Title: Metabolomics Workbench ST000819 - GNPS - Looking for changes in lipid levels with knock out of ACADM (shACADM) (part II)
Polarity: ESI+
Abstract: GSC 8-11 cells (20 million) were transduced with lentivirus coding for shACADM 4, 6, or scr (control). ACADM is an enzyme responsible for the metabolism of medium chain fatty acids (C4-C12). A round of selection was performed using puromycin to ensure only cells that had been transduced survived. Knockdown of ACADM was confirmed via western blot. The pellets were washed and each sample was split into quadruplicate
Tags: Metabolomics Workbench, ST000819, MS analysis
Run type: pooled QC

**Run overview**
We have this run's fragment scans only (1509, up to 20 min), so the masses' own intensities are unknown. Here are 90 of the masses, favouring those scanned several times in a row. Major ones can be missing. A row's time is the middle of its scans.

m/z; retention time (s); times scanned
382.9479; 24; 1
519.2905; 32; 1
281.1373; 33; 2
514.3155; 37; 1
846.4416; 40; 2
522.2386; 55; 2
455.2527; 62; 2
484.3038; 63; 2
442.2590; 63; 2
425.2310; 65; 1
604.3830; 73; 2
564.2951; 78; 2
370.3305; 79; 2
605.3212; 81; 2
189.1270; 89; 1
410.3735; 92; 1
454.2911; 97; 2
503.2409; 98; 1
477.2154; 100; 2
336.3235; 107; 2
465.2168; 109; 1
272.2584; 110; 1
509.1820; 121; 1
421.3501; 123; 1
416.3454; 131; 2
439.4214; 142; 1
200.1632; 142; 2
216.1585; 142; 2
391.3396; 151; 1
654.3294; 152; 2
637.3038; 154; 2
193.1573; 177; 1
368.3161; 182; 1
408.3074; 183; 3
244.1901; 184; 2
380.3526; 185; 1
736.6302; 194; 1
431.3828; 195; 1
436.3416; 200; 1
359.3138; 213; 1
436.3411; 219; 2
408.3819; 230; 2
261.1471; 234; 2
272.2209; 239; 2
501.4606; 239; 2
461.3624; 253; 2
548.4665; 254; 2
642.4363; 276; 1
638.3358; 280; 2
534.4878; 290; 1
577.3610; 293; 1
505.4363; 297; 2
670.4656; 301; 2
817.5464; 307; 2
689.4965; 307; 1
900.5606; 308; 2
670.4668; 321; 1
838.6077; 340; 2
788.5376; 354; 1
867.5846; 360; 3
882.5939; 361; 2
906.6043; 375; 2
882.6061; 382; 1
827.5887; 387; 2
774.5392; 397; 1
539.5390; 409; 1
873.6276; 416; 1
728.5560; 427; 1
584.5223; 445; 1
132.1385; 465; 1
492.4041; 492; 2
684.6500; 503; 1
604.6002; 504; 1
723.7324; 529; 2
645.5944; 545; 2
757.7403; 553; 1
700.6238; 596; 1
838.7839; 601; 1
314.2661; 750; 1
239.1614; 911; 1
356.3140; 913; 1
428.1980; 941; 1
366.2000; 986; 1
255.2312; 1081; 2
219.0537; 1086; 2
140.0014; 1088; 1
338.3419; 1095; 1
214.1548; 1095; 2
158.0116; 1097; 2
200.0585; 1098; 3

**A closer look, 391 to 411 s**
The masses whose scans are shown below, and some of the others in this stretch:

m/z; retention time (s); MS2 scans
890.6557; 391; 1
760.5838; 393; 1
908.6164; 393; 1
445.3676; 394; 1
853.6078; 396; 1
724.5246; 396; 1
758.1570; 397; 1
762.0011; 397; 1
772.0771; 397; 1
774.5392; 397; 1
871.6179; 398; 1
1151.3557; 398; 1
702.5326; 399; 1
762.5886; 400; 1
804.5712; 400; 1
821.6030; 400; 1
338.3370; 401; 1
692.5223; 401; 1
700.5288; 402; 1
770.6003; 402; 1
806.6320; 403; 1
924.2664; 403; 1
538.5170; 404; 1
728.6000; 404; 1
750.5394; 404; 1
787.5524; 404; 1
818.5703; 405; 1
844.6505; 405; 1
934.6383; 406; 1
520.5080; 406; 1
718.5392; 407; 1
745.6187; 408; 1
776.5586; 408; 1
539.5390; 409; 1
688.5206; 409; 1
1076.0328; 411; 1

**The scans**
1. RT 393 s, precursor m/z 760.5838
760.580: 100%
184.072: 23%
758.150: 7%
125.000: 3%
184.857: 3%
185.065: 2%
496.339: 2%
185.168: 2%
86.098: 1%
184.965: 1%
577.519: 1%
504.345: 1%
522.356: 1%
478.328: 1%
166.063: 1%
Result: PC 34:1, C42H82NO8P, [M+H]+; phosphatidylcholine by its class-specific fragments. Sum composition; the individual chains are not resolved.
Annotated peaks:
- 125.000 C2H6O4P+
- 184.072 C5H15NO4P+
- 496.339 C24H51NO7P+
- 760.580 precursor

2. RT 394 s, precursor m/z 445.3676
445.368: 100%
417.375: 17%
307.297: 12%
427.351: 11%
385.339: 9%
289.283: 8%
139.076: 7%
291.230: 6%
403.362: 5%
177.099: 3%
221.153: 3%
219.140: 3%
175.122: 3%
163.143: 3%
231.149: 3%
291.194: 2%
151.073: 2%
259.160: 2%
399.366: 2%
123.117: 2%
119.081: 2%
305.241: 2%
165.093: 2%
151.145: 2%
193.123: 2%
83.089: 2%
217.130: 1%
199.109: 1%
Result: Ion formula probably C29H49O3+.

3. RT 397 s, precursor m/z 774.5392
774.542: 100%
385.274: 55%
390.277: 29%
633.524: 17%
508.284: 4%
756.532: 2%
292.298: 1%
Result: Likely formula C45H76NO7P ([M+H]+, ion C45H77NO7P+). Likely class: Glycerophospholipids.
Annotated peaks:
- 385.274 C25H37O3+
- 508.284 C27H43NO6P+
- 633.524 C43H69O3+ loss of C2H8NO4P
- 774.542 precursor

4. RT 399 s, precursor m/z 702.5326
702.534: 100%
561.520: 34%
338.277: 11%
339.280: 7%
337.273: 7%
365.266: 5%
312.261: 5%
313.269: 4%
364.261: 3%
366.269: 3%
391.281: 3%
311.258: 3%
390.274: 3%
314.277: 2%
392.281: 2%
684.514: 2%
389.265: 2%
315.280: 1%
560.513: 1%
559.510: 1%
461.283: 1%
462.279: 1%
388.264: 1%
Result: Ion formula probably C39H75NO7P+. Likely class: Glycerophospholipids. The selected precursor is its M+2 isotope peak.

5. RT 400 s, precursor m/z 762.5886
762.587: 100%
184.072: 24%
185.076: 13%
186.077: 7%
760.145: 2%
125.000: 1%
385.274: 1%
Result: Ion formula probably C42H83NO8P+. The selected precursor is its M+2 isotope peak.

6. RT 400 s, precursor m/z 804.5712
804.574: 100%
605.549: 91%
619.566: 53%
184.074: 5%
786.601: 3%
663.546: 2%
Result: Level 3: PS 37:1 | C43H82NO10P | [M+H]+.
Annotated peaks:
- 605.549 C39H73O4+ loss of C4H10NO6P
- 619.566 C40H75O4+ loss of C3H8NO6P
- 804.574 precursor

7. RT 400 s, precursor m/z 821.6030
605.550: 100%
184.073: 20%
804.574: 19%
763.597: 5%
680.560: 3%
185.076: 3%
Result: Elutes with scan 6, and together they fit one molecule, C43H82NO10P, as [M+H]+ there and [M+NH4]+ here. That would make the ion C43H86N2O10P+.
Annotated peaks:
- 184.073 C5H15NO4P+
- 804.574 C43H83NO10P+ loss of NH3

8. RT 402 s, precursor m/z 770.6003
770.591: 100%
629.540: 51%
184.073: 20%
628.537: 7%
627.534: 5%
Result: Probably PC O-36:4, C44H82NO7P, as [M+H]+. The selected precursor is its M+2 isotope peak.

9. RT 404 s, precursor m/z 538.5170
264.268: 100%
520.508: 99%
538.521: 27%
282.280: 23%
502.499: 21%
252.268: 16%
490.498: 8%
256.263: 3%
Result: The fragments point to ceramide: Cer 18:1;O2/16:0, C34H67NO3, [M+H]+. Double-bond positions are not determined.
Annotated peaks:
- 252.268 C17H34N+
- 264.268 C18H34N+
- 282.280 C18H36NO+
- 490.498 C33H64NO+ loss of CH4O2
- 502.499 C34H64NO+ loss of 2 H2O
- 520.508 C34H66NO2+ loss of H2O
- 538.521 precursor

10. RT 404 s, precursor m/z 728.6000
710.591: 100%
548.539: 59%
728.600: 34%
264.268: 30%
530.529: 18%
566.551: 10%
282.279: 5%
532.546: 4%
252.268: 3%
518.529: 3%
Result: Likely formula C42H81NO8 ([M+H]+, ion C42H82NO8+). Likely class: Sphingolipids.
Annotated peaks:
- 264.268 C18H34N+
- 282.279 C18H36NO+
- 530.529 C36H68NO+ loss of C6H14O7
- 548.539 C36H70NO2+ loss of C6H12O6
- 566.551 C36H72NO3+ loss of C6H10O5
- 710.591 C42H80NO7+ loss of H2O
- 728.600 precursor

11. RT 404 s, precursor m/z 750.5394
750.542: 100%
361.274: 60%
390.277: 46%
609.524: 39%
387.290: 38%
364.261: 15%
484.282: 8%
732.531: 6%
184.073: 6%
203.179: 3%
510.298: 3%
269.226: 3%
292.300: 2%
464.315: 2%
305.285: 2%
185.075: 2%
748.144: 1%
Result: Composition C43H77NO7P+; not identified further. Likely class: Glycerophospholipids.
Annotated peaks:
- 184.073 C5H15NO4P+
- 203.179 C15H23+
- 269.226 C20H29+
- 361.274 C23H37O3+
- 387.290 C25H39O3+
- 484.282 C25H43NO6P+
- 510.298 C27H45NO6P+
- 609.524 C41H69O3+ loss of C2H8NO4P
- 732.531 C43H75NO6P+ loss of H2O
- 750.542 precursor

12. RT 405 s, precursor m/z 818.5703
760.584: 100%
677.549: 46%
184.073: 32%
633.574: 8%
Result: Ion formula probably C47H81NO8P+.

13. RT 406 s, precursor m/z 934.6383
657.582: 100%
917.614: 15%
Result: Level 3: PI 40:3 | C49H89O13P | [M+NH4]+.
Annotated peaks:
- 657.582 C43H77O4+
- 917.614 C49H90O13P+ loss of NH3

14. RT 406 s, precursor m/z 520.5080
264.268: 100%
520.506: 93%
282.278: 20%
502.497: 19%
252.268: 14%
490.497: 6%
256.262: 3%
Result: Comes out with scan 9, and the two masses fit one molecule, C34H67NO3, as [M+H]+ there and [M+H-H2O]+ here. So this ion is probably C34H66NO2+.
Annotated peaks:
- 252.268 C17H34N+
- 264.268 C18H34N+
- 282.278 C18H36NO+
- 490.497 C33H64NO+ loss of CH2O
- 502.497 C34H64NO+ loss of H2O
- 520.506 precursor

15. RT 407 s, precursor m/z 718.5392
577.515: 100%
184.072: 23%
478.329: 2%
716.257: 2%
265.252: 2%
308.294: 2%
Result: Composition C39H77NO8P+; not identified further. Likely class: Glycerophospholipids.
Annotated peaks:
- 184.072 C5H15NO4P+
- 577.515 C37H69O4+ loss of C2H8NO4P

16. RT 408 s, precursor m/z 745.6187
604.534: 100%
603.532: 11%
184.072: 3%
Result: Likely formula C42H85N2O6P ([M+H]+, ion C42H86N2O6P+).

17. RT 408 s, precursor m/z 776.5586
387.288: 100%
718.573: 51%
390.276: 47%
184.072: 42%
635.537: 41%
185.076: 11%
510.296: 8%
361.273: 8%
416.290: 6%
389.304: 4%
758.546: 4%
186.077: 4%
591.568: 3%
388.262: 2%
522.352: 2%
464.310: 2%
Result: Composition C45H79NO7P+; not identified further. Likely class: Glycerophospholipids.
Annotated peaks:
- 184.072 C5H15NO4P+
- 361.273 C23H37O3+
- 387.288 C25H39O3+
- 389.304 C25H41O3+
- 416.290 C22H43NO4P+
- 510.296 C27H45NO6P+
- 758.546 C45H77NO6P+ loss of H2O

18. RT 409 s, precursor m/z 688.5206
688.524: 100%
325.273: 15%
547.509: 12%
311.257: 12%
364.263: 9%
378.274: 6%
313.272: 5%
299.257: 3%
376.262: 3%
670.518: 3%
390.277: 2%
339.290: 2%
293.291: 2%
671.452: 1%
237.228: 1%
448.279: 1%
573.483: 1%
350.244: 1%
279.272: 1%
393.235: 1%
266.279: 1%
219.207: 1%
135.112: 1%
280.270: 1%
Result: Likely formula C38H74NO7P ([M+H]+, ion C38H75NO7P+). Likely class: Glycerophospholipids.
Annotated peaks:
- 299.257 C18H35O3+
- 311.257 C19H35O3+
- 313.272 C19H37O3+
- 325.273 C20H37O3+
- 339.290 C21H39O3+
- 350.244 C17H37NO4P+
- 378.274 C19H41NO4P+
- 390.277 C20H41NO4P+
- 448.279 C22H43NO6P+
- 547.509 C36H67O3+ loss of C2H8NO4P
- 670.518 C38H73NO6P+ loss of H2O
- 688.524 precursor

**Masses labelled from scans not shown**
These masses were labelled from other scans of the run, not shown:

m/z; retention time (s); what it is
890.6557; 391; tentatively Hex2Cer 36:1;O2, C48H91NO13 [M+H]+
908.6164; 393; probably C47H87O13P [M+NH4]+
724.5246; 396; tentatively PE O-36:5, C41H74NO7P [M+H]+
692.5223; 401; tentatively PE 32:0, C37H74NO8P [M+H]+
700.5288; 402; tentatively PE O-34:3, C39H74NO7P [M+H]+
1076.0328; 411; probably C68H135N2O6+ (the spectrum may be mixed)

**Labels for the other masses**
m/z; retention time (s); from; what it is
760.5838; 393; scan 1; PC 34:1, C42H82NO8P [M+H]+
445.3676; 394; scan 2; tentatively C29H49O3+
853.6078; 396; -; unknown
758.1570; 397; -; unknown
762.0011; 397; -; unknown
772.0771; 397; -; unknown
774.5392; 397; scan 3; probably C45H76NO7P [M+H]+
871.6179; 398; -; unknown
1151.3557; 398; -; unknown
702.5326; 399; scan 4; perhaps an isotope peak of C39H75NO7P+
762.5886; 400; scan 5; perhaps an isotope peak of C42H83NO8P+
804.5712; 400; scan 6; PS 37:1, C43H82NO10P [M+H]+
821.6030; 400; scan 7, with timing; probably [M+NH4]+ of the molecule that gives 804.5712 (PS 37:1)
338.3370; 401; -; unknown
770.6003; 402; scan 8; perhaps an isotope peak of C44H83NO7P+
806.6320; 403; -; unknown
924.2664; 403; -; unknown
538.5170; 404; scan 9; Cer 18:1;O2/16:0, C34H67NO3 [M+H]+
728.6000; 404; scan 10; probably C42H81NO8 [M+H]+
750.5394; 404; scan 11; C43H77NO7P+
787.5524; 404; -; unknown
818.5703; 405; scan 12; tentatively C47H81NO8P+
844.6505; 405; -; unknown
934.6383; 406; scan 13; PI 40:3, C49H89O13P [M+NH4]+
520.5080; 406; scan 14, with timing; probably [M+H-H2O]+ of the molecule that gives 538.5170 (Cer 18:1;O2/16:0)
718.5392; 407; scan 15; C39H77NO8P+
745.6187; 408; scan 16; probably C42H85N2O6P [M+H]+
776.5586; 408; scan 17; C45H79NO7P+
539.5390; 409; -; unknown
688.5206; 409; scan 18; probably C38H74NO7P [M+H]+

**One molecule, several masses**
- At 400 s, 2 masses probably come from one molecule, PS 37:1 (C43H82NO10P): 804.5712 [M+H]+ and 821.6030 [M+NH4]+.
- At 404 s, 2 masses probably come from one molecule, Cer 18:1;O2/16:0 (C34H67NO3): 538.5170 [M+H]+ and 520.5080 [M+H-H2O]+.